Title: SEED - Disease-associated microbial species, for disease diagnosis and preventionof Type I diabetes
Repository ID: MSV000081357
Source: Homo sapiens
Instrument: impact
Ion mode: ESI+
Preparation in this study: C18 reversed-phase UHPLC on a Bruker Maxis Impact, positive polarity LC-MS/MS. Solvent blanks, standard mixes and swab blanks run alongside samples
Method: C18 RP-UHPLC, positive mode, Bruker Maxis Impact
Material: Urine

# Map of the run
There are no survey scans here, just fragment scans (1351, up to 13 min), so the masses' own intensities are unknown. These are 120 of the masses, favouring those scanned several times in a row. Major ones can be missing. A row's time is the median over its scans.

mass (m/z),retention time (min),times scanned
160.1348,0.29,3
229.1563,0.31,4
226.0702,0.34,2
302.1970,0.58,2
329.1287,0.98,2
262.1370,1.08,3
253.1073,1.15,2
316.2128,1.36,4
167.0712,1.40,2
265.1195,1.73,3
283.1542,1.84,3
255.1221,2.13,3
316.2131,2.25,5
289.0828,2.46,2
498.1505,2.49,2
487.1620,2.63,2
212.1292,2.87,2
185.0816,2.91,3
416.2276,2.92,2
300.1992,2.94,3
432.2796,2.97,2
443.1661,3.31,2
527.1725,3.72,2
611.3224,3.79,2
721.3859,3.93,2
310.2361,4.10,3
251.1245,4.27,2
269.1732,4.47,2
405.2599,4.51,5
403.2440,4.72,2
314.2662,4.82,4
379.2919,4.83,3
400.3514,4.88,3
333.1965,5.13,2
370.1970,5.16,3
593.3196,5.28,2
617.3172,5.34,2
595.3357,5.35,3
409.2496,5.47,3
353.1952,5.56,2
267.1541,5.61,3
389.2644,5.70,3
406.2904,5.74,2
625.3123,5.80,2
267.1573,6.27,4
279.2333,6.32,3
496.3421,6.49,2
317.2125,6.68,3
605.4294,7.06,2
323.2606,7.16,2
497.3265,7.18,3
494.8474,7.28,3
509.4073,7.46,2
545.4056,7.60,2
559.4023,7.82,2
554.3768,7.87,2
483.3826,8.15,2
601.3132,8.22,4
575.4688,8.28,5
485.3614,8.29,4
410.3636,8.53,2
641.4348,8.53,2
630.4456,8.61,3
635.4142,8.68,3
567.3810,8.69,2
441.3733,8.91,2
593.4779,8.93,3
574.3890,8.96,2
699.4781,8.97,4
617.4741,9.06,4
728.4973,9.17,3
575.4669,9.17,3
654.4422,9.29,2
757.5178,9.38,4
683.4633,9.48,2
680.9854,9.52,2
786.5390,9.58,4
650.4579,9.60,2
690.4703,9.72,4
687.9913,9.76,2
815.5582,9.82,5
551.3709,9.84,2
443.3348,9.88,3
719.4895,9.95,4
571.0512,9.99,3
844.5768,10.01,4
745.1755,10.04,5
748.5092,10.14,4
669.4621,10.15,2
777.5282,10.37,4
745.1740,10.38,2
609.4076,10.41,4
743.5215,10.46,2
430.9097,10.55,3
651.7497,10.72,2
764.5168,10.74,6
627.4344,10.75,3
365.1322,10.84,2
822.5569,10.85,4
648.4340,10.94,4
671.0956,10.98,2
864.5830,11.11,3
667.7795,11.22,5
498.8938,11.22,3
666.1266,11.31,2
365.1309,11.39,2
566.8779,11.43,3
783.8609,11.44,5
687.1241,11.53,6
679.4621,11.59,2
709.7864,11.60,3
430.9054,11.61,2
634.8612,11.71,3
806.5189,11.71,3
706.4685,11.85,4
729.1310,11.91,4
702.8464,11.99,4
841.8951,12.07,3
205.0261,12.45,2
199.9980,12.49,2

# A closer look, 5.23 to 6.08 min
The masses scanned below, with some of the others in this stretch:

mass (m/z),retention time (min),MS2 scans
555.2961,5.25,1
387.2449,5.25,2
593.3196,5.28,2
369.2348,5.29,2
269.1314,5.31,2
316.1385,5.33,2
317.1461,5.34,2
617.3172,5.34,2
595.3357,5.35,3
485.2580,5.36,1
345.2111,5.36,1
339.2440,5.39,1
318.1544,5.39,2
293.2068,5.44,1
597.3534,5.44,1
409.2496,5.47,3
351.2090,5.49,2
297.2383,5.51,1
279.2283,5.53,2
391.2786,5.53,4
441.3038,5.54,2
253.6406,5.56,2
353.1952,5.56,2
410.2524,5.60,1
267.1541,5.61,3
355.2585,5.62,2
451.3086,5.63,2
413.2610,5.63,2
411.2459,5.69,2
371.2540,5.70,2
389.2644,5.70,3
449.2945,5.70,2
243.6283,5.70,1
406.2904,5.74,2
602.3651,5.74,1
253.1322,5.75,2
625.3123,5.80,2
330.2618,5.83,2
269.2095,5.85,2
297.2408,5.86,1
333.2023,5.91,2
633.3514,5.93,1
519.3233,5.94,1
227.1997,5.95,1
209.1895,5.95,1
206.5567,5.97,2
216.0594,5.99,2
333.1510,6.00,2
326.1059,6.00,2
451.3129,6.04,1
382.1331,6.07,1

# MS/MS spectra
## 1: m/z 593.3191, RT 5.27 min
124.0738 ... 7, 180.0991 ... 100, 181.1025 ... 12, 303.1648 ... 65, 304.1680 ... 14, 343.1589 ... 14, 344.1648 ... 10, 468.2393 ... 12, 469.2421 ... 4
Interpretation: Ion formula probably C30H48NaO10+. The selected precursor is its M+2 isotope peak.

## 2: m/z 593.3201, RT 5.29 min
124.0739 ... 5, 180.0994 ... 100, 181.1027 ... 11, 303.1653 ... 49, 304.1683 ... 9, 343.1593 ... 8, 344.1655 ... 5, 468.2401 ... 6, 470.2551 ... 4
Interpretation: Ion formula probably C30H48NaO10+. The selected precursor is its M+2 isotope peak.

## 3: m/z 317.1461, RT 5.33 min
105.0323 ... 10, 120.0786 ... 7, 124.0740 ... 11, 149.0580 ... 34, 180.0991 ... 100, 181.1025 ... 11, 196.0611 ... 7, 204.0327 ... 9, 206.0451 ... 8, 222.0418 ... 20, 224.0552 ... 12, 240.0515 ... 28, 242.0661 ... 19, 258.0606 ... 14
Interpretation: Ion formula probably C17H21N2O4+. A better scan would help confirm this. Much of the strong signal is not assigned to this ion.

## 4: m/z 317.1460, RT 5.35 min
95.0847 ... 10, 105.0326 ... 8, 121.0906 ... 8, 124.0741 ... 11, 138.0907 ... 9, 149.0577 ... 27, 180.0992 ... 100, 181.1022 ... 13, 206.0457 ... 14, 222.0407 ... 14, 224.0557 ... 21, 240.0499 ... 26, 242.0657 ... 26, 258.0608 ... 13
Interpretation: Ion formula probably C17H21N2O4+. A better scan would help confirm this. Much of the strong signal is not assigned to this ion.

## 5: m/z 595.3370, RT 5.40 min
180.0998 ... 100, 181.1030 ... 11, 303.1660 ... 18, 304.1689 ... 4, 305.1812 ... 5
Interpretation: Ion formula probably C33H45N4O6+. The selected precursor is its M+2 isotope peak.

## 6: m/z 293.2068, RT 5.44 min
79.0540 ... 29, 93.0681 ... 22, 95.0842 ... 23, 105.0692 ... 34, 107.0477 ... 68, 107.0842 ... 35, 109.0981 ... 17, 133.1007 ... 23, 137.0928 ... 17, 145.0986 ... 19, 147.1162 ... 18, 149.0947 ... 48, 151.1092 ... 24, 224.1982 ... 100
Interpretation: Ion formula probably C18H29O3+. A better scan would help confirm this.
Assigned peaks: 149.0947 C10H13O+; 147.1162 C11H15+; 133.1007 C10H13+; 107.0842 C8H11+; 107.0477 C7H7O+; 105.0692 C8H9+; 95.0842 C7H11+; 93.0681 C7H9+; 79.0540 C6H7+

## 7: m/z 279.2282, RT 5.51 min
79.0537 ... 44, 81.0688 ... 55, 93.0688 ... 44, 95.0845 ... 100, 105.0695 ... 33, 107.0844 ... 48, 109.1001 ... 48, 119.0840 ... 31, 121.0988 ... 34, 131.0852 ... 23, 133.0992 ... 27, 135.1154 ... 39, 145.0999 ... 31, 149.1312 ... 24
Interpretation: Ion formula probably C18H31O2+. A better scan would help confirm this.
Assigned peaks: 149.1312 C11H17+; 145.0999 C11H13+; 135.1154 C10H15+; 131.0852 C10H11+; 119.0840 C9H11+; 109.1001 C8H13+; 107.0844 C8H11+; 105.0695 C8H9+; 95.0845 C7H11+; 93.0688 C7H9+; 81.0688 C6H9+; 79.0537 C6H7+

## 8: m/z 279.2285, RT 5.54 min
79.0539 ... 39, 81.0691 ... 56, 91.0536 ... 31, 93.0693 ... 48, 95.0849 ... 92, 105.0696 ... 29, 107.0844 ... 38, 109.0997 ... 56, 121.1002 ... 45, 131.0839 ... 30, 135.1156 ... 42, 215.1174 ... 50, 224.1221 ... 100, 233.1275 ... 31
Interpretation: Ion formula probably C18H31O2+. A better scan would help confirm this.
Assigned peaks: 135.1156 C10H15+; 131.0839 C10H11+; 121.1002 C9H13+; 109.0997 C8H13+; 107.0844 C8H11+; 105.0696 C8H9+; 95.0849 C7H11+; 93.0693 C7H9+; 91.0536 C7H7+; 81.0691 C6H9+; 79.0539 C6H7+

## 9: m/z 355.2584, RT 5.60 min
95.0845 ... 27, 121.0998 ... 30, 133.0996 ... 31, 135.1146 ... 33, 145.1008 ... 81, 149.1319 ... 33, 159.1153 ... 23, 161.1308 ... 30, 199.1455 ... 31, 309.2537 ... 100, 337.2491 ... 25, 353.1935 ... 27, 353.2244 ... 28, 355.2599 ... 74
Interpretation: Tentatively 12-Ketolithocholic acid, CC(CCC(=O)O)C1CCC2C3CCC4CC(O)CCC4(C)C3CC(=O)C12C (C24H38O4, [M+H-2H2O]+).
Chance of each structure for C24H38O4 [M+H-2H2O]+: 12-Ketolithocholic acid, CC(CCC(=O)O)C1CCC2C3CCC4CC(O)CCC4(C)C3CC(=O)C12C (68%); other (32%)
Assigned peaks: 355.2599 C24H35O2+ (precursor); 337.2491 C24H33O+ (loss of H2O); 161.1308 C12H17+; 159.1153 C12H15+; 149.1319 C11H17+; 145.1008 C11H13+; 133.0996 C10H13+; 121.0998 C9H13+; 95.0845 C7H11+

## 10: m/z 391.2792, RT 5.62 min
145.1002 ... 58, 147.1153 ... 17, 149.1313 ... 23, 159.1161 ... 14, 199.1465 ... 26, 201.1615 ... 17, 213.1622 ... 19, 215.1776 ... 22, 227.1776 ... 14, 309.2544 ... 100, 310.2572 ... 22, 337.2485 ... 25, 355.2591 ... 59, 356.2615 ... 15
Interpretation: Ion C24H39O4+, likely [M+H]+ of C24H38O4; structure open. Class: Steroids and steroid derivatives. A better scan would help confirm this.
Assigned peaks: 355.2591 C24H35O2+ (loss of 2 H2O); 309.2544 C23H33+; 227.1776 C17H23+; 215.1776 C16H23+; 213.1622 C16H21+; 201.1615 C15H21+; 199.1465 C15H19+; 159.1161 C12H15+; 149.1313 C11H17+; 147.1153 C11H15+; 145.1002 C11H13+

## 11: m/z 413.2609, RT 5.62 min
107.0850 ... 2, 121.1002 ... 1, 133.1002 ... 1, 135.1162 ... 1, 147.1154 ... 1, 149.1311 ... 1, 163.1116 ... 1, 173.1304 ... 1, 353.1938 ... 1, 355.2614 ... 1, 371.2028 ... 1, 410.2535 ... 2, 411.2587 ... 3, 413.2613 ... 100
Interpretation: Appears at about the same time as scan 9, and together they fit one molecule, C24H38O4, as [M+H-2H2O]+ there and [M+Na]+ here. That would make the ion C24H38NaO4+.
Assigned peaks: 413.2613 C24H38NaO4+ (precursor); 163.1116 C11H15O+

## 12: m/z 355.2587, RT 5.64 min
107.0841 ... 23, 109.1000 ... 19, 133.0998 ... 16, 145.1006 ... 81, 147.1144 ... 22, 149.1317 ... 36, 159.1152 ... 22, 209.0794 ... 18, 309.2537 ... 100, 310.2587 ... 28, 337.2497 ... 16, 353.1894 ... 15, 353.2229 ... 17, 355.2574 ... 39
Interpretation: Tentatively 12-Ketolithocholic acid, CC(CCC(=O)O)C1CCC2C3CCC4CC(O)CCC4(C)C3CC(=O)C12C (C24H38O4, [M+H-2H2O]+). Class: Steroids and steroid derivatives.
Chance of each structure for C24H38O4 [M+H-2H2O]+: 12-Ketolithocholic acid, CC(CCC(=O)O)C1CCC2C3CCC4CC(O)CCC4(C)C3CC(=O)C12C (69%); other (31%)
Assigned peaks: 337.2497 C24H33O+ (loss of H2O); 159.1152 C12H15+; 149.1317 C11H17+; 145.1006 C11H13+; 133.0998 C10H13+; 109.1000 C8H13+; 107.0841 C8H11+

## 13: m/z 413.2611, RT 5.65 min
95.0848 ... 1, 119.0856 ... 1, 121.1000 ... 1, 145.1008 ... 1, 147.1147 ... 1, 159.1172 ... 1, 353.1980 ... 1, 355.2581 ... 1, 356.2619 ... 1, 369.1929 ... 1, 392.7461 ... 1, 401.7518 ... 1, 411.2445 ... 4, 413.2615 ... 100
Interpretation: Elutes with scan 9, and the two masses fit one molecule, C24H38O4, as [M+H-2H2O]+ there and [M+Na]+ here. The ion is then C24H38NaO4+.
Assigned peaks: 413.2615 C24H38NaO4+ (precursor); 355.2581 C22H36NaO2+ (loss of C2H2O2); 159.1172 C12H15+; 145.1008 C11H13+; 119.0856 C9H11+

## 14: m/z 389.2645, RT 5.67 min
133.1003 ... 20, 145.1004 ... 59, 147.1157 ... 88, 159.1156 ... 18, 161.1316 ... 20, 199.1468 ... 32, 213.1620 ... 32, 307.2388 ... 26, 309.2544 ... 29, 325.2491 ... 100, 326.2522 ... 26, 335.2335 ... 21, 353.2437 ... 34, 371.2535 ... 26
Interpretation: Tentatively 3,12-Diketocholanic acid, CC(CCC(=O)O)C1CCC2C3CCC4CC(=O)CCC4(C)C3CC(=O)C12C (C24H36O4, [M+H]+). Class: Steroids and steroid derivatives. A better scan would help confirm this.
Chance of each structure for C24H36O4 [M+H]+: 3,12-Diketocholanic acid, CC(CCC(=O)O)C1CCC2C3CCC4CC(=O)CCC4(C)C3CC(=O)C12C (63%); 7,12-Dioxo-5beta-cholan-24-oic acid, CC(CCC(=O)O)C1CCC2C3C(=O)CC4CCCCC4(C)C3CC(=O)C12C (3%); other (34%)
Assigned peaks: 353.2437 C24H33O2+ (loss of 2 H2O); 335.2335 C24H31O+ (loss of 3 H2O); 325.2491 C23H33O+ (loss of CH2O2 + H2O); 309.2544 C23H33+ (loss of CH4O4); 307.2388 C23H31+; 213.1620 C16H21+; 199.1468 C15H19+; 161.1316 C12H17+; 159.1156 C12H15+; 147.1157 C11H15+; 145.1004 C11H13+; 133.1003 C10H13+

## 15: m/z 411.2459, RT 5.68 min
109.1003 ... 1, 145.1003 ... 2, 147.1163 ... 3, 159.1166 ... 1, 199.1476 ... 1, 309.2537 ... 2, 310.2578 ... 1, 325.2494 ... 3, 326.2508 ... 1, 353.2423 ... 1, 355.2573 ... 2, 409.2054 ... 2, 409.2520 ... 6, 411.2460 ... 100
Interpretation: Comes out with scan 14, and the two masses fit one molecule, C24H36O4, as [M+H]+ there and [M+Na]+ here. The ion is then C24H36NaO4+.
Chance of each structure for C24H36O4 [M+Na]+: 3,12-Diketocholanic acid, CC(CCC(=O)O)C1CCC2C3CCC4CC(=O)CCC4(C)C3CC(=O)C12C (33%); 3,7-Diketocholanic acid, CC(CCC(=O)O)C1CCC2C3C(=O)CC4CC(=O)CCC4(C)C3CCC12C (4%); other (63%)
Assigned peaks: 411.2460 C24H36NaO4+ (precursor); 355.2573 C22H36NaO2+ (loss of C2O2); 353.2423 C22H34NaO2+ (loss of C2H2O2); 325.2494 C21H34NaO+ (loss of C3H2O3); 159.1166 C12H15+

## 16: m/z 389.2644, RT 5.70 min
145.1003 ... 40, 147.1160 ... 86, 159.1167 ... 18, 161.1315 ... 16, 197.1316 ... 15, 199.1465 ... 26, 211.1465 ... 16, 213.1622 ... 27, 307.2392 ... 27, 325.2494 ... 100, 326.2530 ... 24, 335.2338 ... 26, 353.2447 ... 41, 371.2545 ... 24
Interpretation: Tentatively 3,12-Diketocholanic acid, CC(CCC(=O)O)C1CCC2C3CCC4CC(=O)CCC4(C)C3CC(=O)C12C (C24H36O4, [M+H]+). Class: Steroids and steroid derivatives.
Chance of each structure for C24H36O4 [M+H]+: 3,12-Diketocholanic acid, CC(CCC(=O)O)C1CCC2C3CCC4CC(=O)CCC4(C)C3CC(=O)C12C (69%); 7,12-Dioxo-5beta-cholan-24-oic acid, CC(CCC(=O)O)C1CCC2C3C(=O)CC4CCCCC4(C)C3CC(=O)C12C (3%); other (28%)
Assigned peaks: 371.2545 C24H35O3+ (loss of H2O); 353.2447 C24H33O2+ (loss of 2 H2O); 335.2338 C24H31O+ (loss of 3 H2O); 325.2494 C23H33O+ (loss of CH2O2 + H2O); 307.2392 C23H31+; 213.1622 C16H21+; 211.1465 C16H19+; 199.1465 C15H19+; 197.1316 C15H17+; 161.1315 C12H17+; 159.1167 C12H15+; 147.1160 C11H15+; 145.1003 C11H13+

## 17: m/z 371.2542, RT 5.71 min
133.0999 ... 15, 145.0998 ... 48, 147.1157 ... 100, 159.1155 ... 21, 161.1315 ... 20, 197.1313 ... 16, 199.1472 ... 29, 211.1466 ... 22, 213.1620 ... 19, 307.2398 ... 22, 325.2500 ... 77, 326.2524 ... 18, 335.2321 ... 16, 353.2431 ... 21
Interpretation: Appears at about the same time as scan 14, and together they fit one molecule, C24H36O4, as [M+H]+ there and [M+H-H2O]+ here. So this ion is probably C24H35O3+.
Chance of each structure for C24H34O3 [M+H]+: CC(CCC(=O)O)C1CCC2C3C=CC4C=CCCC4(C)C3CC(=O)C12C (in silico) (10%); 3-Oxo-5beta-chola-8(14),11-dien-24-oic Acid, CC(CCC(=O)O)C1CCC2=C3CCC4CC(=O)CCC4(C)C3C=CC21C (4%); other (86%)
Assigned peaks: 325.2500 C23H33O+ (loss of CH2O2); 307.2398 C23H31+ (loss of CH2O2 + H2O); 213.1620 C16H21+; 211.1466 C16H19+; 199.1472 C15H19+; 197.1313 C15H17+; 161.1315 C12H17+; 159.1155 C12H15+; 147.1157 C11H15+; 145.0998 C11H13+; 133.0999 C10H13+

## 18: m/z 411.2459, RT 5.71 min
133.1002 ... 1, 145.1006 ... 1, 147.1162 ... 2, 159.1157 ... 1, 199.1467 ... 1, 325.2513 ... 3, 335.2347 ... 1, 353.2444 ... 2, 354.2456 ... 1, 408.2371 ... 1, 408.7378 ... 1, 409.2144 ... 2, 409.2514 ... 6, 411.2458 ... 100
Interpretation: Comes out with scan 14, and the two masses fit one molecule, C24H36O4, as [M+H]+ there and [M+Na]+ here. The ion is then C24H36NaO4+.
Chance of each structure for C24H36O4 [M+Na]+: 3,12-Diketocholanic acid, CC(CCC(=O)O)C1CCC2C3CCC4CC(=O)CCC4(C)C3CC(=O)C12C (33%); 3,7-Diketocholanic acid, CC(CCC(=O)O)C1CCC2C3C(=O)CC4CC(=O)CCC4(C)C3CCC12C (4%); other (63%)
Assigned peaks: 411.2458 C24H36NaO4+ (precursor); 325.2513 C21H34NaO+ (loss of C3H2O3)

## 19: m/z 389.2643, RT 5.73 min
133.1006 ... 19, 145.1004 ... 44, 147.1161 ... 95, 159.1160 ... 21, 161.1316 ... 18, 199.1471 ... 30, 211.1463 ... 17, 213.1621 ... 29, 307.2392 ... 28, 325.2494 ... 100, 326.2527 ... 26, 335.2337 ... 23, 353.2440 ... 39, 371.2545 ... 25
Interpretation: Tentatively 3,12-Diketocholanic acid, CC(CCC(=O)O)C1CCC2C3CCC4CC(=O)CCC4(C)C3CC(=O)C12C (C24H36O4, [M+H]+).
Chance of each structure for C24H36O4 [M+H]+: 3,12-Diketocholanic acid, CC(CCC(=O)O)C1CCC2C3CCC4CC(=O)CCC4(C)C3CC(=O)C12C (69%); 7,12-Dioxo-5beta-cholan-24-oic acid, CC(CCC(=O)O)C1CCC2C3C(=O)CC4CCCCC4(C)C3CC(=O)C12C (3%); other (28%)
Assigned peaks: 371.2545 C24H35O3+ (loss of H2O); 353.2440 C24H33O2+ (loss of 2 H2O); 335.2337 C24H31O+ (loss of 3 H2O); 325.2494 C23H33O+ (loss of CH2O2 + H2O); 307.2392 C23H31+; 213.1621 C16H21+; 211.1463 C16H19+; 199.1471 C15H19+; 161.1316 C12H17+; 159.1160 C12H15+; 147.1161 C11H15+; 145.1004 C11H13+; 133.1006 C10H13+

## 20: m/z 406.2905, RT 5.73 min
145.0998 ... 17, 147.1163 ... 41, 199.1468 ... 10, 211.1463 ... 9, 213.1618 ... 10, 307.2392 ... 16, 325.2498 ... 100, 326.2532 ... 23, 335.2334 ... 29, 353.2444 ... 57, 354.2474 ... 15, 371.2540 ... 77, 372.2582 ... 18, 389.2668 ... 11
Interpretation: Appears at about the same time as scan 14, and together they fit one molecule, C24H36O4, as [M+H]+ there and [M+NH4]+ here. The ion is then C24H40NO4+.
Chance of each structure for C24H36O4 [M+NH4]+: 3,12-Diketocholanic acid, CC(CCC(=O)O)C1CCC2C3CCC4CC(=O)CCC4(C)C3CC(=O)C12C (45%); 3,7-Diketocholanic acid, CC(CCC(=O)O)C1CCC2C3C(=O)CC4CC(=O)CCC4(C)C3CCC12C (7%); other (48%)
Assigned peaks: 389.2668 C24H37O4+ (loss of NH3); 371.2540 C24H35O3+ (loss of H2O + NH3); 353.2444 C24H33O2+ (loss of 2 H2O + NH3); 335.2334 C24H31O+; 325.2498 C23H33O+; 307.2392 C23H31+; 213.1618 C16H21+; 211.1463 C16H19+; 199.1468 C15H19+; 147.1163 C11H15+; 145.0998 C11H13+

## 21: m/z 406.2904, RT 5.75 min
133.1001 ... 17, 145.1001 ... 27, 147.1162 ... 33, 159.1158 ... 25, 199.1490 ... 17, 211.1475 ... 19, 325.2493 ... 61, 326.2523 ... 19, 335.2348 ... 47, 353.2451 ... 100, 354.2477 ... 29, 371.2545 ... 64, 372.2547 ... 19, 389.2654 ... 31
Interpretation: Comes out with scan 14, and the two masses fit one molecule, C24H36O4, as [M+H]+ there and [M+NH4]+ here. The ion is then C24H40NO4+.
Assigned peaks: 389.2654 C24H37O4+ (loss of NH3); 372.2547 C23H34NO3+; 371.2545 C24H35O3+ (loss of H2O + NH3); 353.2451 C24H33O2+ (loss of 2 H2O + NH3); 335.2348 C24H31O+; 325.2493 C23H33O+; 211.1475 C16H19+; 199.1490 C15H19+; 159.1158 C12H15+; 147.1162 C11H15+; 145.1001 C11H13+; 133.1001 C10H13+

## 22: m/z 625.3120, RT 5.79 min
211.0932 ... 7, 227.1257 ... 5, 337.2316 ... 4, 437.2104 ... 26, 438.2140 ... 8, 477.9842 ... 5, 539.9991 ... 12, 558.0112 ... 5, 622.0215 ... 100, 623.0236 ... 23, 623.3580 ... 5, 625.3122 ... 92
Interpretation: Ion formula probably C30H50NaO12+. A better scan would help confirm this. Much of the strong signal is not assigned to this ion.

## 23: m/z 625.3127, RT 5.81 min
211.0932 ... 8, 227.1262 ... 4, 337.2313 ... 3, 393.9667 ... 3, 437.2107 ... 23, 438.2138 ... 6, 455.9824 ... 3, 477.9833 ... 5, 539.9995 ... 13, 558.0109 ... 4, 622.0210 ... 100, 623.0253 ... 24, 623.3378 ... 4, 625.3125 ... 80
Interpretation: Ion formula probably C30H50NaO12+. A better scan would help confirm this. Much of the strong signal is not assigned to this ion.

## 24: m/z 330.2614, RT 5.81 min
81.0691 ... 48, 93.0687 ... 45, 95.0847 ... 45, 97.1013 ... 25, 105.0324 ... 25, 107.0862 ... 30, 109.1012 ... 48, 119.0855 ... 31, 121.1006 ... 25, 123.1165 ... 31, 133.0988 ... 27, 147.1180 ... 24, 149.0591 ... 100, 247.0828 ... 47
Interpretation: Ion C18H36NO4+, likely [M+NH4]+ of C18H32O4; structure open.
Assigned peaks: 149.0591 C9H9O2+; 147.1180 C11H15+; 123.1165 C9H15+; 121.1006 C9H13+; 119.0855 C9H11+; 109.1012 C8H13+; 107.0862 C8H11+; 105.0324 C7H5O+; 97.1013 C7H13+; 95.0847 C7H11+; 93.0687 C7H9+; 81.0691 C6H9+

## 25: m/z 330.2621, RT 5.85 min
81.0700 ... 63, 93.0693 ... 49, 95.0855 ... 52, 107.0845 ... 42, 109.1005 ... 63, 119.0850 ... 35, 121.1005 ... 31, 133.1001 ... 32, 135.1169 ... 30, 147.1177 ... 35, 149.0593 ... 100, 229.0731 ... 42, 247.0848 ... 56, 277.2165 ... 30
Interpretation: Ion C18H36NO4+, likely [M+NH4]+ of C18H32O4; structure open.
Assigned peaks: 277.2165 C18H29O2+ (loss of 2 H2O + NH3); 149.0593 C9H9O2+; 147.1177 C11H15+; 135.1169 C10H15+; 133.1001 C10H13+; 121.1005 C9H13+; 119.0850 C9H11+; 109.1005 C8H13+; 107.0845 C8H11+; 95.0855 C7H11+; 93.0693 C7H9+; 81.0700 C6H9+

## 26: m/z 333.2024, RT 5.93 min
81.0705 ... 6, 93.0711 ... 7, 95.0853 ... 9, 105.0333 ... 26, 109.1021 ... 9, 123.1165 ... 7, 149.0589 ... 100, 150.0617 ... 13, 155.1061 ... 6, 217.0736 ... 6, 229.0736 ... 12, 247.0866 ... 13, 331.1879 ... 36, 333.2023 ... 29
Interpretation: Ion formula probably C20H29O4+. A better scan would help confirm this.
Assigned peaks: 333.2023 C20H29O4+ (precursor); 155.1061 C9H15O2+; 149.0589 C9H9O2+; 123.1165 C9H15+; 109.1021 C8H13+; 105.0333 C7H5O+; 95.0853 C7H11+; 93.0711 C7H9+; 81.0705 C6H9+

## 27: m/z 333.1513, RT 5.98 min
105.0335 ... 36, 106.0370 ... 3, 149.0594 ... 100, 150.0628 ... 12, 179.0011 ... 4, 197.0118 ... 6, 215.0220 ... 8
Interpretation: Tentatively Diethylene glycol dibenzoate, O=C(OCCOCCOC(=O)c1ccccc1)c1ccccc1 (C18H18O5, [M+NH4]+). The selected precursor is its M+1 isotope peak.

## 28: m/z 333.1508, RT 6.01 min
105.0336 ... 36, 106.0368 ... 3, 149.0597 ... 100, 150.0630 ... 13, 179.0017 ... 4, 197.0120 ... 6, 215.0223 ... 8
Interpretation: Tentatively Diethylene glycol dibenzoate, O=C(OCCOCCOC(=O)c1ccccc1)c1ccccc1 (C18H18O5, [M+NH4]+). The selected precursor is its M+1 isotope peak.

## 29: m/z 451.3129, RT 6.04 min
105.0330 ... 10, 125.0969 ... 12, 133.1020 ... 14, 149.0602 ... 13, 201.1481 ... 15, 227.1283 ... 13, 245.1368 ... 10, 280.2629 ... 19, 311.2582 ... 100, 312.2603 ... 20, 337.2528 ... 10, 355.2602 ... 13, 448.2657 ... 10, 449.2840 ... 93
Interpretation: Ion formula probably C25H43N2O5+. A better scan would help confirm this.
Assigned peaks: 337.2528 C24H33O+; 311.2582 C19H35O3+; 280.2629 C18H34NO+; 245.1368 C12H21O5+; 227.1283 C12H19O4+; 201.1481 C11H21O3+; 149.0602 C9H9O2+; 133.1020 C10H13+; 125.0969 C8H13O+; 105.0330 C7H5O+

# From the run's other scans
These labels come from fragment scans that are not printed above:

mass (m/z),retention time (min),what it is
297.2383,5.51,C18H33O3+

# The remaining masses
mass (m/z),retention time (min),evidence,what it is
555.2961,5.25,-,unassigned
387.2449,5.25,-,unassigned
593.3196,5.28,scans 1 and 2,perhaps an isotope peak of C30H48NaO10+
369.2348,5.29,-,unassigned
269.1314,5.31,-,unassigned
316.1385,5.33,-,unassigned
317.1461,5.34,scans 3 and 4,tentatively C17H21N2O4+ (the spectrum may be mixed)
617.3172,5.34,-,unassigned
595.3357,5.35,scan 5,perhaps an isotope peak of C33H45N4O6+
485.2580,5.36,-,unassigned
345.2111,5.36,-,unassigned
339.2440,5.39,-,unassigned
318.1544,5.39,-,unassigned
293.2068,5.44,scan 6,tentatively C18H29O3+
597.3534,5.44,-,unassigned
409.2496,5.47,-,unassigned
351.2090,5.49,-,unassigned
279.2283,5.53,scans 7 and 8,tentatively C18H31O2+
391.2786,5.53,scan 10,probably C24H38O4 [M+H]+
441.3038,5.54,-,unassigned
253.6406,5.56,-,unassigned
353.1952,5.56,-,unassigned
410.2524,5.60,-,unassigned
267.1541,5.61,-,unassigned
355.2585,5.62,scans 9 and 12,"tentatively 12-Ketolithocholic acid, C24H38O4 [M+H-2H2O]+"
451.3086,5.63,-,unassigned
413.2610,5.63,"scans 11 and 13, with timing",probably [M+Na]+ of the molecule that gives 355.2585 (tentatively 12-Ketolithocholic acid)
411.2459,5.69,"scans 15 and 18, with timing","probably [M+Na]+ of the molecule that gives 389.2644 (tentatively 3,12-Diketocholanic acid)"
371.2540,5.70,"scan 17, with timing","probably [M+H-H2O]+ of the molecule that gives 389.2644 (tentatively 3,12-Diketocholanic acid)"
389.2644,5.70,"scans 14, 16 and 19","tentatively 3,12-Diketocholanic acid, C24H36O4 [M+H]+"
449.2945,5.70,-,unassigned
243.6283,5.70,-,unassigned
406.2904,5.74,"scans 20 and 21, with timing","probably [M+NH4]+ of the molecule that gives 389.2644 (tentatively 3,12-Diketocholanic acid)"
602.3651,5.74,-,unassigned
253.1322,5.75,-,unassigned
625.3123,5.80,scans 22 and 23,tentatively C30H50NaO12+ (the spectrum may be mixed)
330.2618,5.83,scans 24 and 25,probably C18H32O4 [M+NH4]+
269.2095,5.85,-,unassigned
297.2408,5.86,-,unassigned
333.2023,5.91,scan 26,tentatively C20H29O4+
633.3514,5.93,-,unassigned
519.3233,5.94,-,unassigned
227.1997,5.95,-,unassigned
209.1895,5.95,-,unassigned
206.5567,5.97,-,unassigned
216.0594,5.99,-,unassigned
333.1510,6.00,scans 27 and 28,perhaps an isotope peak of C18H22NO5+
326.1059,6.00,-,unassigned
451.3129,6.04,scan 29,tentatively C25H43N2O5+
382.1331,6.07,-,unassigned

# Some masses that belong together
- At 5.62 min, 2 masses probably come from one molecule, tentatively 12-Ketolithocholic acid (C24H38O4): 355.2585 [M+H-2H2O]+ and 413.2610 [M+Na]+.
- At 5.70 min, 4 masses probably come from one molecule, tentatively 3,12-Diketocholanic acid (C24H36O4): 389.2644 [M+H]+, 411.2459 [M+Na]+, 406.2904 [M+NH4]+ and 371.2540 [M+H-H2O]+.